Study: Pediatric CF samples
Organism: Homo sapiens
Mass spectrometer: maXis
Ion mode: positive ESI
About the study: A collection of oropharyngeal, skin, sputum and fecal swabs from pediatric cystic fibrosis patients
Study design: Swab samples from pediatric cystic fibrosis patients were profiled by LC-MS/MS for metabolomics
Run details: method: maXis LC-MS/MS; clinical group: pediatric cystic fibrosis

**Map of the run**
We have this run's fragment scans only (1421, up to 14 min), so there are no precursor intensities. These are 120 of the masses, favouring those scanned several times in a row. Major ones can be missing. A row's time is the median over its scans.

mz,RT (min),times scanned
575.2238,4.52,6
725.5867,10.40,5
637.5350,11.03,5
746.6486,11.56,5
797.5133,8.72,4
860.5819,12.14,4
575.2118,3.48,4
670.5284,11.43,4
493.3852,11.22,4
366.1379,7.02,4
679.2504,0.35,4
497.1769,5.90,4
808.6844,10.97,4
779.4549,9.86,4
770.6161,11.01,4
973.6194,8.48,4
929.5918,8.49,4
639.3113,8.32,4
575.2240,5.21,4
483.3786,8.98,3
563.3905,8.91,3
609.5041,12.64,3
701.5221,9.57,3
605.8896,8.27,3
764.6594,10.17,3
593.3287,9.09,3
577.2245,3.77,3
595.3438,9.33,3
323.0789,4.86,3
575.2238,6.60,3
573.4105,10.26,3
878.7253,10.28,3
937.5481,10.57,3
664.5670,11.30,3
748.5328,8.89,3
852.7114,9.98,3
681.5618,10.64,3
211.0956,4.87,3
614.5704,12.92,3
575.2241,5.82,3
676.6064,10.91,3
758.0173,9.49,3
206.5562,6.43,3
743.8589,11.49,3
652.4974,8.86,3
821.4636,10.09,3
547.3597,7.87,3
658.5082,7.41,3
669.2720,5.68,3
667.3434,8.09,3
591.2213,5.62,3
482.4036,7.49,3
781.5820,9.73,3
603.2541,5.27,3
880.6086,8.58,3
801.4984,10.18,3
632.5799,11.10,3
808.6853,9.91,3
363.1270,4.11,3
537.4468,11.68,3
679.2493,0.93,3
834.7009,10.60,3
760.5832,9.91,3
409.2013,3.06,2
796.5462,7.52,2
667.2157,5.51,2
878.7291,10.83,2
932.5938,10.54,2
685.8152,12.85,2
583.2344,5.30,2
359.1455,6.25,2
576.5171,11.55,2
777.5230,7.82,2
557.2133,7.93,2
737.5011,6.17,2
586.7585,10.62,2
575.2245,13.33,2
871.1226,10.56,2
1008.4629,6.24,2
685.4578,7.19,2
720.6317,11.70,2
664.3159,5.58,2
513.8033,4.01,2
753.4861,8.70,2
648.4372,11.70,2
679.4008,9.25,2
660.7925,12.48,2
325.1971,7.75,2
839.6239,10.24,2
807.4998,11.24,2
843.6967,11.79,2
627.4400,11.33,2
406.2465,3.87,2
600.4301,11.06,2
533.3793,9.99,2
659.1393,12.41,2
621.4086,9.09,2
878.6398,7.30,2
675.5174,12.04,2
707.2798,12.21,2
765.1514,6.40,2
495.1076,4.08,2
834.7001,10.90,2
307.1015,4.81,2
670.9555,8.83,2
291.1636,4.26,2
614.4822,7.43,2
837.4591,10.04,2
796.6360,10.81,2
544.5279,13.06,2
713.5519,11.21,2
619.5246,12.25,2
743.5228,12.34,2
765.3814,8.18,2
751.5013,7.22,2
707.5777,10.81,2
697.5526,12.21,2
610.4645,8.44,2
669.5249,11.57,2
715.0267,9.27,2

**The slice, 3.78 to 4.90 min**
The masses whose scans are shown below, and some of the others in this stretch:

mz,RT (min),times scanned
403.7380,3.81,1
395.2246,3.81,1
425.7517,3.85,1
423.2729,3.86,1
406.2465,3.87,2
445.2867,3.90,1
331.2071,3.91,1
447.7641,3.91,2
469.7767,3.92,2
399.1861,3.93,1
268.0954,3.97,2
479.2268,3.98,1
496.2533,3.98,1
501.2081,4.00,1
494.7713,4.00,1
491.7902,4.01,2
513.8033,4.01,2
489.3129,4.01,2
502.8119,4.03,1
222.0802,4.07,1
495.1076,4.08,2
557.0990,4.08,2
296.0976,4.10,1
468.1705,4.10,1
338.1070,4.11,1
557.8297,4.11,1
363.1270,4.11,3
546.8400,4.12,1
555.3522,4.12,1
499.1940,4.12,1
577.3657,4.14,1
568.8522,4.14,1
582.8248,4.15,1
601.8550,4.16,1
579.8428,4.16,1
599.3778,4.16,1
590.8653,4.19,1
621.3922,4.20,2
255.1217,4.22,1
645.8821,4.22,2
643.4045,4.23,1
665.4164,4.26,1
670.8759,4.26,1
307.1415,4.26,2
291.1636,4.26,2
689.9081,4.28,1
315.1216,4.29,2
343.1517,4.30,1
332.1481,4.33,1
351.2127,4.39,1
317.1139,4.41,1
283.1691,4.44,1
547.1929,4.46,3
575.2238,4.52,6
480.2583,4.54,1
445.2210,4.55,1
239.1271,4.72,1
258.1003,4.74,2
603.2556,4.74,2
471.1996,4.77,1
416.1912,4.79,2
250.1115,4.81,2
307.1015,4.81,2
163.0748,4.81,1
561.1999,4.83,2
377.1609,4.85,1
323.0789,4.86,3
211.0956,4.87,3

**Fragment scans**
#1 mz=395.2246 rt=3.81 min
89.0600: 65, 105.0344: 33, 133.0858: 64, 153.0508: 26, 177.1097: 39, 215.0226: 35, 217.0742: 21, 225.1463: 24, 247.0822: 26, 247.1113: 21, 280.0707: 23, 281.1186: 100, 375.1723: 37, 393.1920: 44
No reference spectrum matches. Formula: undetermined. Fragments with one fitting formula: 133.0858 C6H13O3+, 89.0600 C4H9O2+. Possible markers: 133.0858 (polyethylene glycol unit), 89.0600 (polyethylene glycol unit).

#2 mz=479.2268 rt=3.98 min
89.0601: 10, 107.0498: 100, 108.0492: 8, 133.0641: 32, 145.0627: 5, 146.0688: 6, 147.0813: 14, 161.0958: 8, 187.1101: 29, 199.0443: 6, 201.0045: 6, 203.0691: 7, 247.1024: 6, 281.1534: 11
C25H35O9+; most likely C25H34O9 as [M+H]+. No structure assigned. A better scan would help confirm this. (p = 0.77).
Peaks:
  89.0601 = C4H9O2+
  107.0498 = C7H7O+
  133.0641 = C9H9O+
  161.0958 = C11H13O+
  199.0443 = C5H11O8+
  203.0691 = C12H11O3+
  281.1534 = C19H21O2+ (C6H14O7 lost)
Ranked candidates for C25H34O9 [M+H]+:
  OCC1OC(OC(CCc2ccc(O)cc2)CC(O)CCc2ccc(O)cc2)C(O)C(O)C1O (24%)
  OCC1OC(OC(CCCCc2ccc(O)c(O)c2)CCc2ccc(O)cc2)C(O)C(O)C1O (3%)
  OCC1OC(OC(CCc2ccc(O)cc2)C(O)CCCc2ccc(O)cc2)C(O)C(O)C1O (3%)
  not listed (70%)

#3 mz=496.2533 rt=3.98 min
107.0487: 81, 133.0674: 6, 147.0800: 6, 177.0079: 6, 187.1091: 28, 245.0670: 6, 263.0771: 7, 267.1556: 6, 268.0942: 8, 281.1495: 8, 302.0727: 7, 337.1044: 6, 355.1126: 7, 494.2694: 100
Appears at about the same time as scan 2, and together they fit one molecule, C25H34O9, as [M+H]+ there and [M+NH4]+ here. So this ion is probably C25H38NO9+.

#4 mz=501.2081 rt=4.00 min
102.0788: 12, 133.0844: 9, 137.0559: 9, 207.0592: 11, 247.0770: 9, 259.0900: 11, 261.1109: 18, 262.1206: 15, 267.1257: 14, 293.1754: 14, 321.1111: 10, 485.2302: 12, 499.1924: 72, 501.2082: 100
Comes out with scan 2, and together they fit one molecule, C25H34O9, as [M+H]+ there and [M+Na]+ here. That would make the ion C25H34NaO9+.

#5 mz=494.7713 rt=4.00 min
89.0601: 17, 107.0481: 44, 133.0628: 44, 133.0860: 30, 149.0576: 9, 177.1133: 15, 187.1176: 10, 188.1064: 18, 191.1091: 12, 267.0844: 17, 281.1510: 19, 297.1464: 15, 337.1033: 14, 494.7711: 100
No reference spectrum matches. Formula: undetermined. Fragments with one fitting formula: 133.0860 C6H13O3+, 89.0601 C4H9O2+. Possible markers: 133.0860 (polyethylene glycol unit), 89.0601 (polyethylene glycol unit).

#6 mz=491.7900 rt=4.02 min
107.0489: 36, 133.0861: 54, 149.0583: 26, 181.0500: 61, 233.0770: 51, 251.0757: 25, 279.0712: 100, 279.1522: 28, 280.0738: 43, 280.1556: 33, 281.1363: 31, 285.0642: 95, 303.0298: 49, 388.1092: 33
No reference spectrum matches. Formula: undetermined. Fragments with one fitting formula: 133.0861 C6H13O3+, 107.0489 C7H7O+. Possible markers: 133.0861 (polyethylene glycol unit).

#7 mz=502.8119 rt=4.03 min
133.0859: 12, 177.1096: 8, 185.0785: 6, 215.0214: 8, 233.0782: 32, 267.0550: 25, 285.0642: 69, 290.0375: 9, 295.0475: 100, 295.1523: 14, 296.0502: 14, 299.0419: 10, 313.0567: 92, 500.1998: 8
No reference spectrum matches. Formula: undetermined. Fragments with one fitting formula: 133.0859 C6H13O3+.

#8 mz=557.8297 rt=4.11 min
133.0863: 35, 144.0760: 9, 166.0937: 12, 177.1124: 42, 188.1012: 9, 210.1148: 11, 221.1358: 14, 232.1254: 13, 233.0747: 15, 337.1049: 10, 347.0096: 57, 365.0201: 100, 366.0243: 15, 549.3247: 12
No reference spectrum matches. Formula: undetermined. Fragments with one fitting formula: 144.0760 C5H10N3O2+, 133.0863 C6H13O3+. Possible markers: 133.0863 (polyethylene glycol unit).

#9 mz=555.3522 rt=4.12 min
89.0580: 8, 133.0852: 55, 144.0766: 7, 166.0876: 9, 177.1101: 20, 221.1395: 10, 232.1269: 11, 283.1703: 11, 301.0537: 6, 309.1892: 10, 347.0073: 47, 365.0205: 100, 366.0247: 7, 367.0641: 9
Best ion formula, uncertain: C30H51O9+. A better scan would help confirm this. Some main peaks are unassigned, so the spectrum may be mixed.

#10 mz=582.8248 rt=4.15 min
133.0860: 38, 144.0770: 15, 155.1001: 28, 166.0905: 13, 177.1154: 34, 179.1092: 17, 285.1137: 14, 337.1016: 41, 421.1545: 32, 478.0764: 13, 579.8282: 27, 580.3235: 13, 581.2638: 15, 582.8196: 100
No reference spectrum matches. Formula: undetermined. Fragments with one fitting formula: 133.0860 C6H13O3+. Possible markers: 133.0860 (polyethylene glycol unit).

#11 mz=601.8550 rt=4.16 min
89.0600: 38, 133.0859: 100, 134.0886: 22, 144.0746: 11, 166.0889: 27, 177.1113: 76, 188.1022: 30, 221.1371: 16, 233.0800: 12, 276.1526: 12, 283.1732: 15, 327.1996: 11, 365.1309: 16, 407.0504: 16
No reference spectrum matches. Formula: undetermined. Fragments with one fitting formula: 133.0859 C6H13O3+, 89.0600 C4H9O2+. Possible markers: 133.0859 (polyethylene glycol unit), 89.0600 (polyethylene glycol unit).

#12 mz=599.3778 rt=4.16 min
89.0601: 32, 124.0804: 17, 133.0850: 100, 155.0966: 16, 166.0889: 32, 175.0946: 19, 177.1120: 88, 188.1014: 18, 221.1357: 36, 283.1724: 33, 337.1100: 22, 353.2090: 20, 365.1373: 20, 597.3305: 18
Best ion formula, uncertain: C32H55O10+. A better scan would help confirm this.

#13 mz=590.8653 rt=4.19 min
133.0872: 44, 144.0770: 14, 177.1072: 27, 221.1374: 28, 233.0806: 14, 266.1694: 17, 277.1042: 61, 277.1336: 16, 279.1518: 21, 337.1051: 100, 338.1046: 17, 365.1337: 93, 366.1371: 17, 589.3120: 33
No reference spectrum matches. Formula: undetermined.

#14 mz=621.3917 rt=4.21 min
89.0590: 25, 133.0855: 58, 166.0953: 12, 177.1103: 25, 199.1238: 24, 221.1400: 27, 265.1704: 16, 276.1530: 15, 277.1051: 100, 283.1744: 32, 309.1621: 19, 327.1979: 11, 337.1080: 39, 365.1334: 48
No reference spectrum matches. Formula: undetermined. Fragments with one fitting formula: 133.0855 C6H13O3+, 89.0590 C4H9O2+. Possible markers: 133.0855 (polyethylene glycol unit), 89.0590 (polyethylene glycol unit).

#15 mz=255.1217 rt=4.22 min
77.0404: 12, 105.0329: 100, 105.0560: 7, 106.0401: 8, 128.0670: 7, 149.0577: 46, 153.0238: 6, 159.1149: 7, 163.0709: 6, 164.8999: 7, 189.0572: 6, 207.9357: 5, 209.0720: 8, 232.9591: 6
Best ion formula, uncertain: C13H19O5+. (p = 0.57).
Peaks:
  105.0329 = C7H5O+ (C6H14O4 lost)
Ranked candidates for C13H18O5 [M+H]+:
  2-[2-(2-hydroxyethoxy)ethoxy]ethyl benzoate, O=C(OCCOCCOCCO)c1ccccc1 (38%)
  not listed (62%)

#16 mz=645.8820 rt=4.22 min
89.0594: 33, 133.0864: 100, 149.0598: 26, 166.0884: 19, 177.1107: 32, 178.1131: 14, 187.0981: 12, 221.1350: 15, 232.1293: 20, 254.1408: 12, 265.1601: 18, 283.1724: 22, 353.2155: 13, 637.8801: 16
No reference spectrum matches. Formula: undetermined. Fragments with one fitting formula: 133.0864 C6H13O3+, 89.0594 C4H9O2+. Possible markers: 133.0864 (polyethylene glycol unit), 89.0594 (polyethylene glycol unit).

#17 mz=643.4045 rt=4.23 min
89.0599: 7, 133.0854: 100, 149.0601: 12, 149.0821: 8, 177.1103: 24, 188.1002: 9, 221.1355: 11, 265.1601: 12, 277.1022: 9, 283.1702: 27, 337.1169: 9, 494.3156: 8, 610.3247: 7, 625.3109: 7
Best ion formula, uncertain: C34H59O11+. A better scan would help confirm this. (p = 0.78).
Peaks:
  89.0599 = C4H9O2+
  133.0854 = C6H13O3+
  149.0601 = C9H9O2+

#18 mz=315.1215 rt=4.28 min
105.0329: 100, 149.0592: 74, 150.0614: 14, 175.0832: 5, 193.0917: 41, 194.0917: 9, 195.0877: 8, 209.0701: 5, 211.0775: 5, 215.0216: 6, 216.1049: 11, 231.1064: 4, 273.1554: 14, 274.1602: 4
Likely Diethylene glycol dibenzoate, O=C(OCCOCCOC(=O)c1ccccc1)c1ccccc1 or a close isomer (C18H18O5, [M+H]+). (p = 0.74). Class: Benzene and substituted derivatives.
Peaks:
  105.0329 = C7H5O+
  149.0592 = C9H9O2+ (C9H10O3 lost)
Ranked candidates for C18H18O5 [M+H]+:
  Diethylene glycol dibenzoate, O=C(OCCOCCOC(=O)c1ccccc1)c1ccccc1 (43%)
  2-[2-(2-benzoyloxyethoxy)ethyl]benzoic acid, O=C(OCCOCCc1ccccc1C(=O)O)c1ccccc1 (5%)
  not listed (52%)

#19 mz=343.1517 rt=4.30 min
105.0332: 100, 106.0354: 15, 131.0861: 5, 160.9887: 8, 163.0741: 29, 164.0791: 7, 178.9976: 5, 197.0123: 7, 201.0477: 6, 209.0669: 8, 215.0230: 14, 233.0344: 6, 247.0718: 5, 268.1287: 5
Tentatively Di(propylene glycol) dibenzoate, CC(COCC(C)OC(=O)c1ccccc1)OC(=O)c1ccccc1 or a related isomer (C20H22O5, [M+H]+). (p = 0.57).
Peaks:
  105.0332 = C7H5O+
  131.0861 = C10H11+
  163.0741 = C10H11O2+ (C10H12O3 lost)
Ranked candidates for C20H22O5 [M+H]+:
  Di(propylene glycol) dibenzoate, CC(COCC(C)OC(=O)c1ccccc1)OC(=O)c1ccccc1 (31%)
  not listed (69%)

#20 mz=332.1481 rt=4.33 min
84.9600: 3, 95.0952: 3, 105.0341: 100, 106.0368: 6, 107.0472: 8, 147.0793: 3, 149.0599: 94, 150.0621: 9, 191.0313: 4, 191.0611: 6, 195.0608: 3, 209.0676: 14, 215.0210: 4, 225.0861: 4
Ion formula C18H22NO5+; adduct and structure open. A better scan would help confirm this. (p = 0.96).
Peaks:
  105.0341 = C7H5O+
  149.0599 = C9H9O2+ (C9H13NO3 lost)
  209.0676 = C10H11NO4+•

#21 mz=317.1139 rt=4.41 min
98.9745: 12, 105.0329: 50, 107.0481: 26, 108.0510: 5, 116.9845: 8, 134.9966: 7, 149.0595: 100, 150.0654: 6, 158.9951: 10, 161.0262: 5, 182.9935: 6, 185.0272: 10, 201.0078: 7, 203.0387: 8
C15H22ClO5+; most likely C15H21ClO5 as [M+H]+. No structure assigned. (p = 0.82).
Peaks:
  105.0329 = C7H5O+
  107.0481 = C7H7O+
  149.0595 = C9H9O2+ (C6H13ClO3 lost)
Ranked candidates for C15H21ClO5 [M+H]+:
  2-[2-[2-(2-chloroethoxy)ethoxy]ethoxy]ethyl benzoate, O=C(OCCOCCOCCOCCCl)c1ccccc1 (in silico) (13%)
  not listed (87%)

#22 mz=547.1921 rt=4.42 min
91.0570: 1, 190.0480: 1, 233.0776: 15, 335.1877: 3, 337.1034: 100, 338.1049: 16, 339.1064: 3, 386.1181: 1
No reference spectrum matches. Candidate ion formulas, none certain: C27H35N2O6S2+, score 0.11.

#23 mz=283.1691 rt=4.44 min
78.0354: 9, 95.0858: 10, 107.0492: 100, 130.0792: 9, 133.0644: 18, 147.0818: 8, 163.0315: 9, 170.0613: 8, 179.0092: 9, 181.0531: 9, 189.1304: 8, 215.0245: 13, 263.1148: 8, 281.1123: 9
Best ion formula, uncertain: C19H23O2+. (p = 0.65).
Peaks:
  95.0858 = C7H11+ (C12H12O2 lost)
  107.0492 = C7H7O+ (C12H16O lost)
  133.0644 = C9H9O+ (C10H14O lost)

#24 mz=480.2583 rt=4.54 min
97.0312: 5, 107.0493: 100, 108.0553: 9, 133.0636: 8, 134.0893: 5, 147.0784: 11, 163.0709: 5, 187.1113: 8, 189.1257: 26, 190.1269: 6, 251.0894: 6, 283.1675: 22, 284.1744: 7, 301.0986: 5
Tentatively OCC1OC(OC(CCCCc2ccc(O)cc2)CCc2ccc(O)cc2)C(O)C(O)C1O or a related isomer (C25H34O8, [M+NH4]+). (p = 0.57).
Peaks:
  107.0493 = C7H7O+
  133.0636 = C9H9O+
  187.1113 = C13H15O+
  251.0894 = C13H15O5+
  283.1675 = C19H23O2+ (C6H15NO6 lost)
Ranked candidates for C25H34O8 [M+NH4]+:
  OCC1OC(OC(CCCCc2ccc(O)cc2)CCc2ccc(O)cc2)C(O)C(O)C1O (17%)
  not listed (83%)

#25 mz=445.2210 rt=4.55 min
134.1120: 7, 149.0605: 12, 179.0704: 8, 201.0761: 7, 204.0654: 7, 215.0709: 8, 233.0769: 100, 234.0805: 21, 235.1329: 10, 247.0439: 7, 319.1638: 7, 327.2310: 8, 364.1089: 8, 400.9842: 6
Best ion formula, uncertain: C25H33O7+. This ion alone may not settle the call. Some main peaks are unassigned, so the spectrum may be mixed.

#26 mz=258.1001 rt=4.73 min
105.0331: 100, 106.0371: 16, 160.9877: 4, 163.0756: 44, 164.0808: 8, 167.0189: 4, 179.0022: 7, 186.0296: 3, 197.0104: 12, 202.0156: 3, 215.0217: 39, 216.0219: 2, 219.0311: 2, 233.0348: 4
Probably not a sample metabolite as such: calcium adduct ion, CaC10H20NO4+. (p = 0.52)

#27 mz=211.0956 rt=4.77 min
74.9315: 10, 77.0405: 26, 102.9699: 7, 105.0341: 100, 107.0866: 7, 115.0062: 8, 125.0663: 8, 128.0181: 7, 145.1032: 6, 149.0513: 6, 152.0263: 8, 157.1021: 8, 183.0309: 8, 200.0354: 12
Best ion formula, uncertain: C11H15O4+. (p = 0.74).
Peaks:
  105.0341 = C7H5O+ (C4H10O3 lost)
Ranked candidates for C11H14O4 [M+H]+:
  2-(2-Hydroxyethoxy)ethyl benzoate, O=C(OCCOCCO)c1ccccc1 (17%)
  dimethyl non-2-en-4-ynedioate, COC(=O)C=CC#CCCCC(=O)OC (6%)
  not listed (77%)

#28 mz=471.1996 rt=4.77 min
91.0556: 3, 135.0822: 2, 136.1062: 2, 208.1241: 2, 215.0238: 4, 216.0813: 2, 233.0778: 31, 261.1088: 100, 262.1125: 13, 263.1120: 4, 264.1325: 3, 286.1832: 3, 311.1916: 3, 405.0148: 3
Best ion formula, uncertain: C24H32NaO8+. A better scan would help confirm this. (p = 0.79).
Peaks:
  233.0778 = C11H14NaO4+
  261.1088 = C13H18NaO4+

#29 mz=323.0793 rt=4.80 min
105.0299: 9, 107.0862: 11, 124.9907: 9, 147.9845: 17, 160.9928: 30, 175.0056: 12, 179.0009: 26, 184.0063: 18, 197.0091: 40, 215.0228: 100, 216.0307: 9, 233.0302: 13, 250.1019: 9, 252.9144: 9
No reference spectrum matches. Candidate ion formulas, none certain: C13H15N4O4S+, score 0.36.

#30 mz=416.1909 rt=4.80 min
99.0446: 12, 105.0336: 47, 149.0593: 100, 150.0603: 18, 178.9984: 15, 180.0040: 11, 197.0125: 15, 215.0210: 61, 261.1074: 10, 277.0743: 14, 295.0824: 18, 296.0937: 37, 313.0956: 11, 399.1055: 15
Best ion formula, uncertain: C19H30NO9+. A better scan would help confirm this. (p = 0.71).
Peaks:
  99.0446 = C5H7O2+
  105.0336 = C7H5O+
  149.0593 = C9H9O2+

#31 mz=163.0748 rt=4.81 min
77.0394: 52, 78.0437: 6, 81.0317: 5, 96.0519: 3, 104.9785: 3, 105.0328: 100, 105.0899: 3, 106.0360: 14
C10H11O2+; most likely C10H10O2 as [M+H]+. No structure assigned. A better scan would help confirm this. (p = 0.88).
Peaks:
  105.0328 = C7H5O+ (C3H6O lost)
Ranked candidates for C10H10O2 [M+H]+:
  Benzoylacetone, CC(=O)CC(=O)c1ccccc1 (27%)
  1-(7-methoxycyclohepta-1,3,4,6-tetraen-1-yl)ethanone, COC1=CC=C=CC=C1C(C)=O (7%)
  not listed (66%)

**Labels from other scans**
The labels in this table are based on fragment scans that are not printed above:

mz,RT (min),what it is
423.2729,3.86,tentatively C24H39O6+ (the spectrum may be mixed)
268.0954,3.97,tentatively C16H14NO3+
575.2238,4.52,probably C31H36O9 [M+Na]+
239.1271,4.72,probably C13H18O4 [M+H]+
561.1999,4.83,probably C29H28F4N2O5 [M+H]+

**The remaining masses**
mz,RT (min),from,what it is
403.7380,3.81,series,"likely a PEG-type polymer or detergent, in a series 44.026 Da apart in neutral mass"
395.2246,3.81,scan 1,unknown
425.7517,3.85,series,"likely a PEG-type polymer or detergent, in a series 44.026 Da apart in neutral mass"
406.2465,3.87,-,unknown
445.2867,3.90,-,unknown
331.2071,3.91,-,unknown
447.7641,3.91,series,"likely a PEG-type polymer or detergent, in a series 44.026 Da apart in neutral mass"
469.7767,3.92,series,"likely a PEG-type polymer or detergent, in a series 44.026 Da apart in neutral mass"
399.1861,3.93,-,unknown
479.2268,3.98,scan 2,probably C25H34O9 [M+H]+
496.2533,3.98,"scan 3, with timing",probably [M+NH4]+ of the molecule that gives 479.2268 (C25H34O9)
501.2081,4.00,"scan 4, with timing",probably [M+Na]+ of the molecule that gives 479.2268 (C25H34O9)
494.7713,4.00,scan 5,unknown
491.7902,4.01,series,"likely a PEG-type polymer or detergent, in a series 44.026 Da apart in neutral mass"
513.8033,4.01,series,"likely a PEG-type polymer or detergent, in a series 44.026 Da apart in neutral mass"
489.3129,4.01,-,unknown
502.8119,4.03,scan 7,unknown
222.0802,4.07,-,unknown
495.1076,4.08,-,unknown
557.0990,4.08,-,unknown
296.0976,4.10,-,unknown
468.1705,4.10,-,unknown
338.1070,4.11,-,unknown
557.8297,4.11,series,"likely a PEG-type polymer or detergent, in a series 44.026 Da apart in neutral mass"
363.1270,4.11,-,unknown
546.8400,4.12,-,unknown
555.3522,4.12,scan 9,"tentatively C30H51O9+ (the spectrum may be mixed), in a PEG-type series, so probably a contaminant"
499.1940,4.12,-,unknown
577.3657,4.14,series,"likely a PEG-type polymer or detergent, in a series 44.026 Da apart in neutral mass"
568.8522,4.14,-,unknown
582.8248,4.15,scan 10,unknown
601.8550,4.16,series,"likely a PEG-type polymer or detergent, in a series 44.026 Da apart in neutral mass"
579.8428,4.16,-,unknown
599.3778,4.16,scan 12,"tentatively C32H55O10+, in a PEG-type series, so probably a contaminant"
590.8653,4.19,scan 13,unknown
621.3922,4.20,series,"likely a PEG-type polymer or detergent, in a series 44.026 Da apart in neutral mass"
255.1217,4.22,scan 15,tentatively C13H19O5+
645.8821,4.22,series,"likely a PEG-type polymer or detergent, in a series 44.026 Da apart in neutral mass"
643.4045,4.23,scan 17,"tentatively C34H59O11+, in a PEG-type series, so probably a contaminant"
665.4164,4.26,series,"likely a PEG-type polymer or detergent, in a series 44.026 Da apart in neutral mass"
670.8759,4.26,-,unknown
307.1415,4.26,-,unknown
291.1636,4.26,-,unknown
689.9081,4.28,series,"likely a PEG-type polymer or detergent, in a series 44.026 Da apart in neutral mass"
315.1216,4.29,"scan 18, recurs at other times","likely Diethylene glycol dibenzoate or an isomer, C18H18O5 [M+H]+, usually a lab contaminant (perhaps background, or a peak's tail)"
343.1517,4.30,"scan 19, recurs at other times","tentatively Di(propylene glycol) dibenzoate or an isomer, C20H22O5 [M+H]+, usually a lab contaminant (perhaps background, or a peak's tail)"
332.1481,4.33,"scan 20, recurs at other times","probably C18H22NO5+ (perhaps background, or a peak's tail)"
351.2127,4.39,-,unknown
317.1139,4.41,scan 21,probably C15H21ClO5 [M+H]+
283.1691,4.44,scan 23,tentatively C19H23O2+
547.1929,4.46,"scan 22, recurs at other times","unknown (perhaps background, or a peak's tail)"
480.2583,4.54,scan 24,"tentatively OCC1OC(OC(CCCCc2ccc(O)cc2)CCc2ccc(O)cc2)C(O)C(O)C1O or an isomer, C25H34O8 [M+NH4]+"
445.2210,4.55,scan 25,tentatively C25H33O7+ (the spectrum may be mixed)
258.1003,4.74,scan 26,probably a calcium adduct ion
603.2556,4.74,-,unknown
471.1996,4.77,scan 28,tentatively C24H32NaO8+
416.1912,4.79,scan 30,tentatively C19H30NO9+
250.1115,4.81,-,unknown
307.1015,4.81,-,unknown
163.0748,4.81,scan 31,probably C10H10O2 [M+H]+
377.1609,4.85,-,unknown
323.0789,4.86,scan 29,unknown
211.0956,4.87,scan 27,tentatively C11H15O4+

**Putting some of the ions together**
- At 3.98 min, 3 masses probably come from one molecule, C25H34O9: 479.2268 [M+H]+, 501.2081 [M+Na]+ and 496.2533 [M+NH4]+.